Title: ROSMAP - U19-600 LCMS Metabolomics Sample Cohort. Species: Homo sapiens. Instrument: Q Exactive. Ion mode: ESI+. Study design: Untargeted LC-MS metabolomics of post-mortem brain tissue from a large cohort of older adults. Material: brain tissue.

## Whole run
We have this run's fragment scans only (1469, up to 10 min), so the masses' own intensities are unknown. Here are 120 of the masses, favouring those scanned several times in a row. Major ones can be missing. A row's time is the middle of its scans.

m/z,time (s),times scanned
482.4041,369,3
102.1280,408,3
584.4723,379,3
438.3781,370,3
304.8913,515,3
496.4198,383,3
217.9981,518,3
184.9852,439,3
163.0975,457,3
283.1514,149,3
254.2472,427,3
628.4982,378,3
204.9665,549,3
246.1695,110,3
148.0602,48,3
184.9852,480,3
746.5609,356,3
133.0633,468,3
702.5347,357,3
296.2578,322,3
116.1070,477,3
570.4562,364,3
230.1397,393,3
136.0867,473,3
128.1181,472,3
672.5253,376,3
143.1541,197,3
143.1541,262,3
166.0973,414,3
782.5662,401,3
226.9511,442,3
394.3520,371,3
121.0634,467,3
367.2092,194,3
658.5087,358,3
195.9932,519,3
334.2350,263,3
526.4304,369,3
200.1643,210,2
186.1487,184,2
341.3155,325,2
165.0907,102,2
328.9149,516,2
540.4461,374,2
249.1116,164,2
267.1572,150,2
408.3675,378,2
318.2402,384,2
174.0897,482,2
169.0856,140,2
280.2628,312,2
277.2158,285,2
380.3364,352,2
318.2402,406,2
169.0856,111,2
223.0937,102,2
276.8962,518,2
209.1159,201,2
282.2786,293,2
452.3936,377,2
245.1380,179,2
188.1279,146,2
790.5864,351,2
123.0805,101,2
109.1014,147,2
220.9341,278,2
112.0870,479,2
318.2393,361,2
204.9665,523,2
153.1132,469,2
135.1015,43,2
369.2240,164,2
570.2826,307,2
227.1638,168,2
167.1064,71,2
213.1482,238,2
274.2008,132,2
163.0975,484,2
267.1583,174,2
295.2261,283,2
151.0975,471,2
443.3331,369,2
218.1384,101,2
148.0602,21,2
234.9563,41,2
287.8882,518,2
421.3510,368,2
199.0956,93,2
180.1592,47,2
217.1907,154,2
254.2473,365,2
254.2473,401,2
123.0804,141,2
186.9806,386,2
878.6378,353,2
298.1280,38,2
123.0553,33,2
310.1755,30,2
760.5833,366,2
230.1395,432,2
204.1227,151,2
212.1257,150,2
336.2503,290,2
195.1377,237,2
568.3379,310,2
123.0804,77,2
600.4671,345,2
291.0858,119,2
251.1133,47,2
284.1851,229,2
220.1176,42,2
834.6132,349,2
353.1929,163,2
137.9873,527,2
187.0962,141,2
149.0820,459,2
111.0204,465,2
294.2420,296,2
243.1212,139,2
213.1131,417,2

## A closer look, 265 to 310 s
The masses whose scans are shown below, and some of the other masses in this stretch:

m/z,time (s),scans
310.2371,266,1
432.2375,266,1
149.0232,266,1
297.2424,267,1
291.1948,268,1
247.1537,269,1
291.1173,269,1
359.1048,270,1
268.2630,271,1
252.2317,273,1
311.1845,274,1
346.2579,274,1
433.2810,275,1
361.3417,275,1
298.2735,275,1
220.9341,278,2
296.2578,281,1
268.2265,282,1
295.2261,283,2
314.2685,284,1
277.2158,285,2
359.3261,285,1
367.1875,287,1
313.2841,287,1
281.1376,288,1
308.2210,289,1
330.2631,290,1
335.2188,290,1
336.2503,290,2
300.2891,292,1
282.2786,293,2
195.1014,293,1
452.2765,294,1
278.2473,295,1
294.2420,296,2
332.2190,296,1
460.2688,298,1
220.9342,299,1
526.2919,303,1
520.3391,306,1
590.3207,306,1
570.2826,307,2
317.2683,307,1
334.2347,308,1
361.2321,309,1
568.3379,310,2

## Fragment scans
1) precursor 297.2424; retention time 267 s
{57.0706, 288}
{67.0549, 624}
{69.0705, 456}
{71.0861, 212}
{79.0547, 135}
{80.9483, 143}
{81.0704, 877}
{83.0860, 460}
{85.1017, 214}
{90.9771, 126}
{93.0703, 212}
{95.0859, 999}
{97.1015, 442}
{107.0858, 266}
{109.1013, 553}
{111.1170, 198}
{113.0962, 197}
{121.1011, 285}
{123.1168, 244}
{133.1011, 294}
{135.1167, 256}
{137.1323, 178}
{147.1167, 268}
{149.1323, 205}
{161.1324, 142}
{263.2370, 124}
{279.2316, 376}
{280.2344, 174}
Composition C18H33O3+; not identified further. (p = 1.00).
Peak assignments: 57.0706: C4H9+; 67.0549: C5H7+; 69.0705: C5H9+; 71.0861: C5H11+; 79.0547: C6H7+; 81.0704: C6H9+; 83.0860: C6H11+; 85.1017: C6H13+; 93.0703: C7H9+; 95.0859: C7H11+; 97.1015: C7H13+; 107.0858: C8H11+; 109.1013: C8H13+; 111.1170: C8H15+; 113.0962: C7H13O+; 121.1011: C9H13+; 123.1168: C9H15+; 133.1011: C10H13+; 135.1167: C10H15+; 137.1323: C10H17+; 147.1167: C11H15+; 149.1323: C11H17+; 161.1324: C12H17+; 279.2316: C18H31O2+ loss of H2O

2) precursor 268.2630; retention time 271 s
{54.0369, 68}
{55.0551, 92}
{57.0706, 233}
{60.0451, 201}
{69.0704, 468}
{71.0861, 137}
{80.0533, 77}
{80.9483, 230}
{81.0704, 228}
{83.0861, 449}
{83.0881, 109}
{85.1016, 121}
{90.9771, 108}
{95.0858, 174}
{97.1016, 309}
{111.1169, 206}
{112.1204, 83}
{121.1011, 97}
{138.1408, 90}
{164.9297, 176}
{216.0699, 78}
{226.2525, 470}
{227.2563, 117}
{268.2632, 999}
Composition C17H34NO+; not identified further. (p = 0.99).
Peak assignments: 55.0551: C4H7+; 57.0706: C4H9+; 60.0451: C2H6NO+; 69.0704: C5H9+; 71.0861: C5H11+; 81.0704: C6H9+; 83.0861: C6H11+; 85.1016: C6H13+; 95.0858: C7H11+; 97.1016: C7H13+; 111.1169: C8H15+; 121.1011: C9H13+; 226.2525: C15H32N+ loss of C2H2O; 268.2632: C17H34NO+ (precursor)

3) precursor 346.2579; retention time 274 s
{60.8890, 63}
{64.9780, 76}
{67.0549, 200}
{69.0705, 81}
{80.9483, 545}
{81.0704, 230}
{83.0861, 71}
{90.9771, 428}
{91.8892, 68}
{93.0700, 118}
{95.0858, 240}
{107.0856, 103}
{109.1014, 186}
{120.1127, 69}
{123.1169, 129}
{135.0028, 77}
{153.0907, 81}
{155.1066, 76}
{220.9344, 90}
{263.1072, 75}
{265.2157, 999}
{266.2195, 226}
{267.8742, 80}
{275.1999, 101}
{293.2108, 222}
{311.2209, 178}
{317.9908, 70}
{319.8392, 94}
C18H36NO5+; most likely C18H32O5 as [M+NH4]+. No structure assigned. (p = 0.93).
Peak assignments: 67.0549: C5H7+; 69.0705: C5H9+; 81.0704: C6H9+; 83.0861: C6H11+; 93.0700: C7H9+; 95.0858: C7H11+; 107.0856: C8H11+; 109.1014: C8H13+; 123.1169: C9H15+; 153.0907: C9H13O2+; 155.1066: C9H15O2+; 265.2157: C17H29O2+; 275.1999: C18H27O2+; 293.2108: C18H29O3+ loss of 2 H2O + NH3

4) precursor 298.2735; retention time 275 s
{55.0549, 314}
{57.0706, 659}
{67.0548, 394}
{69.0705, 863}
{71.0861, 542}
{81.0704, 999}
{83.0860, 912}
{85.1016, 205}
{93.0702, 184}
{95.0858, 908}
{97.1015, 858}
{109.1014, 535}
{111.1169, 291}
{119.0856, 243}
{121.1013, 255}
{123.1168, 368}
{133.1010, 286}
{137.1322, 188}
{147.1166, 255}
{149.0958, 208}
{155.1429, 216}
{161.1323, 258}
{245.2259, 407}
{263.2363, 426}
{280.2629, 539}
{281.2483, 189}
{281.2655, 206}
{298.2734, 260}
Composition C18H36NO2+; not identified further. (p = 1.00).
Peak assignments: 55.0549: C4H7+; 57.0706: C4H9+; 67.0548: C5H7+; 69.0705: C5H9+; 71.0861: C5H11+; 81.0704: C6H9+; 83.0860: C6H11+; 85.1016: C6H13+; 93.0702: C7H9+; 95.0858: C7H11+; 97.1015: C7H13+; 109.1014: C8H13+; 111.1169: C8H15+; 119.0856: C9H11+; 121.1013: C9H13+; 123.1168: C9H15+; 133.1010: C10H13+; 137.1322: C10H17+; 147.1166: C11H15+; 149.0958: C10H13O+; 155.1429: C10H19O+; 161.1323: C12H17+; 245.2259: C18H29+ loss of 2 H2O + NH3; 263.2363: C18H31O+ loss of H2O + NH3; 280.2629: C18H34NO+ loss of H2O; 281.2483: C18H33O2+ loss of NH3; 298.2734: C18H36NO2+ (precursor)

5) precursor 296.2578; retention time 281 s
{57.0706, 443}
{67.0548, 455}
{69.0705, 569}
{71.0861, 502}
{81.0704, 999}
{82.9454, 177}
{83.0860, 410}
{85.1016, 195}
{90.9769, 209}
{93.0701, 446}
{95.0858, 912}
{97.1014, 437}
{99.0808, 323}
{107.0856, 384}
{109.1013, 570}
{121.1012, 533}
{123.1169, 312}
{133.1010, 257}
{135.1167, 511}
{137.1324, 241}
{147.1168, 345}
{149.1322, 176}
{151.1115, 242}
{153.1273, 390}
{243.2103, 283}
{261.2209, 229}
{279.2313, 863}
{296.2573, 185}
Composition C18H34NO2+; not identified further. (p = 0.99).
Peak assignments: 57.0706: C4H9+; 67.0548: C5H7+; 69.0705: C5H9+; 71.0861: C5H11+; 81.0704: C6H9+; 83.0860: C6H11+; 85.1016: C6H13+; 93.0701: C7H9+; 95.0858: C7H11+; 97.1014: C7H13+; 99.0808: C6H11O+; 107.0856: C8H11+; 109.1013: C8H13+; 121.1012: C9H13+; 123.1169: C9H15+; 133.1010: C10H13+; 135.1167: C10H15+; 137.1324: C10H17+; 147.1168: C11H15+; 149.1322: C11H17+; 151.1115: C10H15O+; 153.1273: C10H17O+; 243.2103: C18H27+ loss of 2 H2O + NH3; 261.2209: C18H29O+ loss of H2O + NH3; 279.2313: C18H31O2+ loss of NH3; 296.2573: C18H34NO2+ (precursor)

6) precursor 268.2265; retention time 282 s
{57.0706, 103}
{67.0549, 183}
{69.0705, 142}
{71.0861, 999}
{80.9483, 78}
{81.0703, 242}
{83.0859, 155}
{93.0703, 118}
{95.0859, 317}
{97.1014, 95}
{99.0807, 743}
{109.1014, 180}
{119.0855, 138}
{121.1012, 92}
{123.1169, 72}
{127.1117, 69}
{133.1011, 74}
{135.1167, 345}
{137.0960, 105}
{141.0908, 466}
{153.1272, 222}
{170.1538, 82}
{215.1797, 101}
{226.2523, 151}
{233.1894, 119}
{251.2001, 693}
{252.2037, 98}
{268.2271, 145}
Composition C16H30NO2+; not identified further. (p = 0.96).
Peak assignments: 57.0706: C4H9+; 67.0549: C5H7+; 69.0705: C5H9+; 71.0861: C5H11+; 81.0703: C6H9+; 83.0859: C6H11+; 93.0703: C7H9+; 95.0859: C7H11+; 97.1014: C7H13+; 99.0807: C6H11O+; 109.1014: C8H13+; 119.0855: C9H11+; 121.1012: C9H13+; 123.1169: C9H15+; 127.1117: C8H15O+; 133.1011: C10H13+; 135.1167: C10H15+; 137.0960: C9H13O+; 141.0908: C8H13O2+; 153.1272: C10H17O+; 170.1538: C10H20NO+ loss of C6H10O; 215.1797: C16H23+ loss of 2 H2O + NH3; 233.1894: C16H25O+ loss of H2O + NH3; 251.2001: C16H27O2+ loss of NH3; 268.2271: C16H30NO2+ (precursor)

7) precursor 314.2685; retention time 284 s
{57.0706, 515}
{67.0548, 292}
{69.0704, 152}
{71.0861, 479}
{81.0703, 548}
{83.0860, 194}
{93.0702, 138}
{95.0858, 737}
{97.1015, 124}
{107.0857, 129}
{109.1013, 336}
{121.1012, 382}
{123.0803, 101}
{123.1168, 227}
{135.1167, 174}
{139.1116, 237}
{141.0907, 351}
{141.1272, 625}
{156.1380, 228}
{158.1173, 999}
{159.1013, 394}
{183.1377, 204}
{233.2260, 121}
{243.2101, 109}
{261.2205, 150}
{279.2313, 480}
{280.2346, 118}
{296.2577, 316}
Composition C18H36NO3+; not identified further. (p = 1.00).
Peak assignments: 57.0706: C4H9+; 67.0548: C5H7+; 69.0704: C5H9+; 71.0861: C5H11+; 81.0703: C6H9+; 83.0860: C6H11+; 93.0702: C7H9+; 95.0858: C7H11+; 97.1015: C7H13+; 107.0857: C8H11+; 109.1013: C8H13+; 121.1012: C9H13+; 123.0803: C8H11O+; 123.1168: C9H15+; 135.1167: C10H15+; 139.1116: C9H15O+; 141.0907: C8H13O2+; 141.1272: C9H17O+; 156.1380: C9H18NO+; 158.1173: C8H16NO2+; 159.1013: C8H15O3+; 183.1377: C11H19O2+; 233.2260: C17H29+; 243.2101: C18H27+; 261.2205: C18H29O+ loss of 2 H2O + NH3; 279.2313: C18H31O2+ loss of H2O + NH3; 296.2577: C18H34NO2+ loss of H2O

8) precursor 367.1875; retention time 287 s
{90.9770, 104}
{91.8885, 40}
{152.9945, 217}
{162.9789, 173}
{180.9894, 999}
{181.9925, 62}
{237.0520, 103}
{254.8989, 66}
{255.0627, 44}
C16H32O7P+; most likely C16H31O7P as [M+H]+. No structure assigned. (p = 0.91). Likely class: Organic phosphonic acids and derivatives.
Candidates for C16H31O7P [M+H]+, with the chance of each: CCCCOC(=O)CC(C(=O)O)P(=O)(OCCCC)OCCCC (in silico) 0.07; CCCCOC(=O)CC(C(=O)OCCCC)P(=O)(OCC)OCC (in silico) 0.05; other 0.88
Peak assignments: 152.9945: C3H6O5P+; 162.9789: C4H4O5P+; 180.9894: C4H6O6P+; 237.0520: C8H14O6P+; 255.0627: C8H16O7P+

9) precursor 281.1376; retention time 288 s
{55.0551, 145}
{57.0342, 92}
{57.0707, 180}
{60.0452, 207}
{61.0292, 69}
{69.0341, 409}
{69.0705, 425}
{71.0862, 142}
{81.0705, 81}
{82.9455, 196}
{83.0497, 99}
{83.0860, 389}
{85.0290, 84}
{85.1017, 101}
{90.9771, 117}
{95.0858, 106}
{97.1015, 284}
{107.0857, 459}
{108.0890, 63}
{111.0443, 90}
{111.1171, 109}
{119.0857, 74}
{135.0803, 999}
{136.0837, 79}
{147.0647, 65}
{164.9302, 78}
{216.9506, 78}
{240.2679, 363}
Composition C15H21O5+; not identified further. (p = 0.99).
Peak assignments: 55.0551: C4H7+; 57.0342: C3H5O+; 57.0707: C4H9+; 61.0292: C2H5O2+; 69.0341: C4H5O+; 69.0705: C5H9+; 71.0862: C5H11+; 81.0705: C6H9+; 83.0497: C5H7O+; 83.0860: C6H11+; 85.0290: C4H5O2+; 85.1017: C6H13+; 95.0858: C7H11+; 97.1015: C7H13+; 107.0857: C8H11+; 111.0443: C6H7O2+; 111.1171: C8H15+; 119.0857: C9H11+; 135.0803: C9H11O+; 147.0647: C6H11O4+

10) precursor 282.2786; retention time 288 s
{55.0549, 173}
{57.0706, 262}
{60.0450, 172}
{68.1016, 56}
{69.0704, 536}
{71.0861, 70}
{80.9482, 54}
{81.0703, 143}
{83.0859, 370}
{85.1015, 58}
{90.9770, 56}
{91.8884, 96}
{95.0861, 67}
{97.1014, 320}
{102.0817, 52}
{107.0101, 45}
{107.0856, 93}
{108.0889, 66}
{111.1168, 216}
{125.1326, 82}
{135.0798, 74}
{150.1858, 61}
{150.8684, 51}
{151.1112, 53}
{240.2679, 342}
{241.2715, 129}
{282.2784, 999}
Composition C18H36NO+; not identified further. (p = 1.00).
Candidates, with the chance of each: N-[(E)-hexadec-2-enyl]acetamide, CCCCCCCCCCCCCC=CCNC(C)=O as [M+H]+ 0.26; N-[(2S,3R)-3-hydroxyhexadecan-2-yl]acetamide, CCCCCCCCCCCCCC(O)C(C)NC(C)=O as [M+H-H2O]+ 0.08; other 0.66
Peak assignments: 55.0549: C4H7+; 57.0706: C4H9+; 60.0450: C2H6NO+; 69.0704: C5H9+; 71.0861: C5H11+; 81.0703: C6H9+; 83.0859: C6H11+; 85.1015: C6H13+; 95.0861: C7H11+; 97.1014: C7H13+; 107.0856: C8H11+; 111.1168: C8H15+; 125.1326: C9H17+; 151.1112: C10H15O+; 240.2679: C16H34N+ loss of C2H2O; 282.2784: C18H36NO+ (precursor)

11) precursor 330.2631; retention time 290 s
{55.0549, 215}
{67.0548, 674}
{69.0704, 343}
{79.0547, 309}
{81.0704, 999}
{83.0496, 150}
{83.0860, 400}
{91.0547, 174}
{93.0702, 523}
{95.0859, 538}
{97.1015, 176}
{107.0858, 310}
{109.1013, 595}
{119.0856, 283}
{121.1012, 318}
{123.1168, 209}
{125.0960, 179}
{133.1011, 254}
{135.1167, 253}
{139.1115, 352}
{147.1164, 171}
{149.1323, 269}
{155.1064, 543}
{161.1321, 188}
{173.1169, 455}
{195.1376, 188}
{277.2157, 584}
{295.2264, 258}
C18H36NO4+; most likely C18H32O4 as [M+NH4]+. No structure assigned. (p = 0.99).
Peak assignments: 55.0549: C4H7+; 67.0548: C5H7+; 69.0704: C5H9+; 79.0547: C6H7+; 81.0704: C6H9+; 83.0496: C5H7O+; 83.0860: C6H11+; 91.0547: C7H7+; 93.0702: C7H9+; 95.0859: C7H11+; 97.1015: C7H13+; 107.0858: C8H11+; 109.1013: C8H13+; 119.0856: C9H11+; 121.1012: C9H13+; 123.1168: C9H15+; 125.0960: C8H13O+; 133.1011: C10H13+; 135.1167: C10H15+; 139.1115: C9H15O+; 147.1164: C11H15+; 149.1323: C11H17+; 155.1064: C9H15O2+; 161.1321: C12H17+; 173.1169: C9H17O3+; 277.2157: C18H29O2+ loss of 2 H2O + NH3; 295.2264: C18H31O3+ loss of H2O + NH3

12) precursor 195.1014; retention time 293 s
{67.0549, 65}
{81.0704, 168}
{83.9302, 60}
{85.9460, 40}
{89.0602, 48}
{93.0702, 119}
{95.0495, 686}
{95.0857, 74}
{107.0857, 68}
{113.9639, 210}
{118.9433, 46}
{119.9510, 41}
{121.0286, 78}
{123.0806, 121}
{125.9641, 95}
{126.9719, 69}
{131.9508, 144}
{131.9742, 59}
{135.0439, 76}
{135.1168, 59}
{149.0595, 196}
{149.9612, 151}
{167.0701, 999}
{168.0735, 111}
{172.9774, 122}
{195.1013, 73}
C11H15O3+; most likely C11H14O3 as [M+H]+. No structure assigned. (p = 0.92).
Candidates for C11H14O3 [M+H]+, with the chance of each: Butyl paraben, CCCCOC(=O)c1ccc(O)cc1 0.07; Ethyl 4-ethoxybenzoate, CCOC(=O)c1ccc(OCC)cc1 0.05; other 0.88
Peak assignments: 67.0549: C5H7+; 81.0704: C6H9+; 93.0702: C7H9+; 95.0495: C6H7O+; 95.0857: C7H11+; 107.0857: C8H11+ loss of C3H4O3; 121.0286: C7H5O2+ loss of C4H10O; 123.0806: C8H11O+ loss of C3H4O2; 135.0439: C8H7O2+ loss of C3H8O; 149.0595: C9H9O2+ loss of C2H6O; 167.0701: C9H11O3+ loss of C2H4; 195.1013: C11H15O3+ (precursor)

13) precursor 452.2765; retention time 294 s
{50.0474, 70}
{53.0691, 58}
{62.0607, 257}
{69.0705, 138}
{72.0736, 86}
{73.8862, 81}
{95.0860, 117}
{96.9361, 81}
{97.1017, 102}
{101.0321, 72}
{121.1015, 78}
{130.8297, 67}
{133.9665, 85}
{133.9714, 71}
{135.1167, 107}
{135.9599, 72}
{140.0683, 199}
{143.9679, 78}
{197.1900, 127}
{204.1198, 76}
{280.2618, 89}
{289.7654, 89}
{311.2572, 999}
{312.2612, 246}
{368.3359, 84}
Fragments are those of a lysophosphatidylethanolamine. Mass fits LPE 16:1, C21H42NO7P, as [M+H]+.
Peak assignments: 62.0607: C2H8NO+; 69.0705: C5H9+; 95.0860: C7H11+; 97.1017: C7H13+; 121.1015: C9H13+; 135.1167: C10H15+; 197.1900: C13H25O+

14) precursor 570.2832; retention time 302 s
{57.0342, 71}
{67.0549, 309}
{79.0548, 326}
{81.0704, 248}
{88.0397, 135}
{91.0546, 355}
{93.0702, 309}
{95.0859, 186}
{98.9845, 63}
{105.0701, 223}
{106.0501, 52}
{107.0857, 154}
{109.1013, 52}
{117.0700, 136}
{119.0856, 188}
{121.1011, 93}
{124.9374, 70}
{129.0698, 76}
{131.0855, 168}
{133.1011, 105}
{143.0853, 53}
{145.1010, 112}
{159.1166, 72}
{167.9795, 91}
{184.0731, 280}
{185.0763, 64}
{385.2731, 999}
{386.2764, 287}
Level 3: C28H44NO9P | [M+H]+ | LPS 22:6 or isomer. Belongs to lysophosphatidylserine.
Peak assignments: 91.0546: C7H7+; 93.0702: C7H9+; 95.0859: C7H11+; 98.9845: H4O4P+; 105.0701: C8H9+; 106.0501: C3H8NO3+; 107.0857: C8H11+; 109.1013: C8H13+; 117.0700: C9H9+; 119.0856: C9H11+; 121.1011: C9H13+; 129.0698: C10H9+; 131.0855: C10H11+; 133.1011: C10H13+; 143.0853: C11H11+; 145.1010: C11H13+; 159.1166: C12H15+; 385.2731: C25H37O3+

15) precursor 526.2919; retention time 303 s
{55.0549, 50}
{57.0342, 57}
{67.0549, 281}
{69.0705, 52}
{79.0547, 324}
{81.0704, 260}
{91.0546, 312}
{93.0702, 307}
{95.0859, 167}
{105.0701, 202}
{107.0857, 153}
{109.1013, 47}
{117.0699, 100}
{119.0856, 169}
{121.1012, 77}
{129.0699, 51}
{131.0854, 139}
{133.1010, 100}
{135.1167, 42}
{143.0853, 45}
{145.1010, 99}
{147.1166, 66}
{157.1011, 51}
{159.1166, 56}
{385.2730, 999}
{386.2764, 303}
Level 3: LPE 22:6 | C27H44NO7P | [M+H]+. Double-bond position and branching are not determined.
Peak assignments: 55.0549: C4H7+; 57.0342: C3H5O+; 67.0549: C5H7+; 69.0705: C5H9+; 79.0547: C6H7+; 81.0704: C6H9+; 91.0546: C7H7+; 93.0702: C7H9+; 95.0859: C7H11+; 105.0701: C8H9+; 107.0857: C8H11+; 109.1013: C8H13+; 117.0699: C9H9+; 119.0856: C9H11+; 121.1012: C9H13+; 129.0699: C10H9+; 131.0854: C10H11+; 133.1010: C10H13+; 135.1167: C10H15+; 143.0853: C11H11+; 145.1010: C11H13+; 147.1166: C11H15+; 157.1011: C12H13+; 159.1166: C12H15+; 385.2730: C25H37O3+

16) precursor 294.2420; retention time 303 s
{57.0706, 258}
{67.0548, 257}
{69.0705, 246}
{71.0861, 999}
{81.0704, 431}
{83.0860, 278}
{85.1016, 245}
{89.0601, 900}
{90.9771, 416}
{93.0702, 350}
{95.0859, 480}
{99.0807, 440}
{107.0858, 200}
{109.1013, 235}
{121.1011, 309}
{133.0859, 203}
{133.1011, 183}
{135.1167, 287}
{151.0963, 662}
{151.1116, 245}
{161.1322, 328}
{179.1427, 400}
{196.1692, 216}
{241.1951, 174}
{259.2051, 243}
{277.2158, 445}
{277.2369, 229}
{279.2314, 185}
Composition C18H32NO2+; not identified further. (p = 1.00).
Peak assignments: 57.0706: C4H9+; 67.0548: C5H7+; 69.0705: C5H9+; 71.0861: C5H11+; 81.0704: C6H9+; 83.0860: C6H11+; 85.1016: C6H13+; 93.0702: C7H9+; 95.0859: C7H11+; 99.0807: C6H11O+; 107.0858: C8H11+; 109.1013: C8H13+; 121.1011: C9H13+; 133.1011: C10H13+; 135.1167: C10H15+; 151.1116: C10H15O+; 161.1322: C12H17+; 179.1427: C12H19O+; 196.1692: C12H22NO+ loss of C6H10O; 241.1951: C18H25+ loss of 2 H2O + NH3; 259.2051: C18H27O+ loss of H2O + NH3; 277.2158: C18H29O2+ loss of NH3

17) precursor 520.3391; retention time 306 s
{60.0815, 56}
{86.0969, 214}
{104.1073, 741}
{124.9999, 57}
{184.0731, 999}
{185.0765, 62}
LPC 18:2, C26H50NO7P, [M+H]+; lysophosphatidylcholine by its class-specific fragments.
Peak assignments: 60.0815: C3H10N+; 86.0969: C5H12N+; 104.1073: C5H14NO+; 124.9999: C2H6O4P+; 184.0731: C5H15NO4P+

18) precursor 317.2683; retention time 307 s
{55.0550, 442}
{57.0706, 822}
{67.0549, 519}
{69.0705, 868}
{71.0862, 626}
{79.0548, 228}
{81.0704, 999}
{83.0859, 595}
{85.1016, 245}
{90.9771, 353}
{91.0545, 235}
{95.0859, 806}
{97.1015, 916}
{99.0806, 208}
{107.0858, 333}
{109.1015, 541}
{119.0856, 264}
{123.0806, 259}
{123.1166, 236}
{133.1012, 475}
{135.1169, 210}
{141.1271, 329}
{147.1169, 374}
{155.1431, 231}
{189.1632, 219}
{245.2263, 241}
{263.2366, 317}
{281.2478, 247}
Composition C18H37O4+; not identified further. (p = 1.00). Likely class: Fatty Acyls.
Peak assignments: 55.0550: C4H7+; 57.0706: C4H9+; 67.0549: C5H7+; 69.0705: C5H9+; 71.0862: C5H11+; 79.0548: C6H7+; 81.0704: C6H9+; 83.0859: C6H11+; 85.1016: C6H13+; 91.0545: C7H7+; 95.0859: C7H11+; 97.1015: C7H13+; 99.0806: C6H11O+; 107.0858: C8H11+; 109.1015: C8H13+; 119.0856: C9H11+; 123.0806: C8H11O+; 123.1166: C9H15+; 133.1012: C10H13+; 135.1169: C10H15+; 141.1271: C9H17O+; 147.1169: C11H15+; 155.1431: C10H19O+; 245.2263: C18H29+; 263.2366: C18H31O+ loss of 3 H2O; 281.2478: C18H33O2+ loss of 2 H2O

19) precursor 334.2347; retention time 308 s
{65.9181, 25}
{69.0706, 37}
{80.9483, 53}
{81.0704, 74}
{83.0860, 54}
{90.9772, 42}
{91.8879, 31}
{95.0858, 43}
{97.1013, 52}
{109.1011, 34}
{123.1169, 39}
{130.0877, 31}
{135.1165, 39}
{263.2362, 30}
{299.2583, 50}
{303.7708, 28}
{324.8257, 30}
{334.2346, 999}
Composition C18H33NNaO3+; not identified further. This ion alone may not settle the call. (p = 0.97).
Peak assignments: 69.0706: C5H9+; 81.0704: C6H9+; 83.0860: C6H11+; 95.0858: C7H11+; 97.1013: C7H13+; 109.1011: C8H13+; 123.1169: C9H15+; 135.1165: C10H15+; 263.2362: C18H31O+ loss of H2NNaO2; 334.2346: C18H33NNaO3+ (precursor)

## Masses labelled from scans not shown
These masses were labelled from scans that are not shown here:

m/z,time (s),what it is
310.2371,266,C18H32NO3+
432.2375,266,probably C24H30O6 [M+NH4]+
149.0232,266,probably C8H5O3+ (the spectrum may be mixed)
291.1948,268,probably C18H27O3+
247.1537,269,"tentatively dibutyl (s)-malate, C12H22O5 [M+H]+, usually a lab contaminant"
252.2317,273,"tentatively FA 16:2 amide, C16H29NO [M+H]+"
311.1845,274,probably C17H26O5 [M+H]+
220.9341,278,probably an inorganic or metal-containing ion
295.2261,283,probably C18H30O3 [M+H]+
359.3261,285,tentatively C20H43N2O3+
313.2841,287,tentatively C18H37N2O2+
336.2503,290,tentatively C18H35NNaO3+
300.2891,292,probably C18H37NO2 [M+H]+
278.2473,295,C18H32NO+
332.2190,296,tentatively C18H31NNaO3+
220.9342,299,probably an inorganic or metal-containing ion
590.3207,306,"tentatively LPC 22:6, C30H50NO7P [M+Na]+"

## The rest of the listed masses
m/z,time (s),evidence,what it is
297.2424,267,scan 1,C18H33O3+
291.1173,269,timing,"probably [M+2Na-H]+ of the molecule that gives 247.1537 (tentatively dibutyl (s)-malate), usually a lab contaminant"
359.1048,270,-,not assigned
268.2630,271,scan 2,C17H34NO+
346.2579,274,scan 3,probably C18H32O5 [M+NH4]+
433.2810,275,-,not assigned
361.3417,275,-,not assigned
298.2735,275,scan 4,C18H36NO2+
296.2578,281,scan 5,C18H34NO2+
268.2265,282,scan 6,C16H30NO2+
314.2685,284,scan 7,C18H36NO3+
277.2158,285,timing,probably [M+H-H2O]+ of the molecule that gives 295.2261 (C18H30O3)
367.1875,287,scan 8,probably C16H31O7P [M+H]+
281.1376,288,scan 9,C15H21O5+
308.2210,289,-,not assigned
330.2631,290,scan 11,probably C18H32O4 [M+NH4]+
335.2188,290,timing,probably [M+Na]+ of the molecule that gives 330.2631 (C18H32O4)
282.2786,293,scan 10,C18H36NO+
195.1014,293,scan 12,probably C11H14O3 [M+H]+
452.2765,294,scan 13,"LPE 16:1, C21H42NO7P [M+H]+"
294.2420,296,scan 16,C18H32NO2+
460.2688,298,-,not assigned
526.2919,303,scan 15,"LPE 22:6, C27H44NO7P [M+H]+"
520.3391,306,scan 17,"LPC 18:2, C26H50NO7P [M+H]+"
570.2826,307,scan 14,"tentatively LPS 22:6 or an isomer, C28H44NO9P [M+H]+"
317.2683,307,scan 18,C18H37O4+
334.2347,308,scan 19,probably C18H33NNaO3+
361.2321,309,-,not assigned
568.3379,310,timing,probably [M+H]+ of the molecule that gives 590.3207 (tentatively LPC 22:6)

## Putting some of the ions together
- At 269 s, 2 masses probably come from one molecule, tentatively dibutyl (s)-malate (C12H22O5), usually a lab contaminant: 247.1537 [M+H]+ and 291.1173 [M+2Na-H]+.
- At 283 s, 2 masses probably come from one molecule, C18H30O3: 295.2261 [M+H]+ and 277.2158 [M+H-H2O]+.
- At 290 s, 2 masses probably come from one molecule, C18H32O4: 330.2631 [M+NH4]+ and 335.2188 [M+Na]+.
- At 306 s, 2 masses probably come from one molecule, tentatively LPC 22:6 (C30H50NO7P): 590.3207 [M+Na]+ and 568.3379 [M+H]+.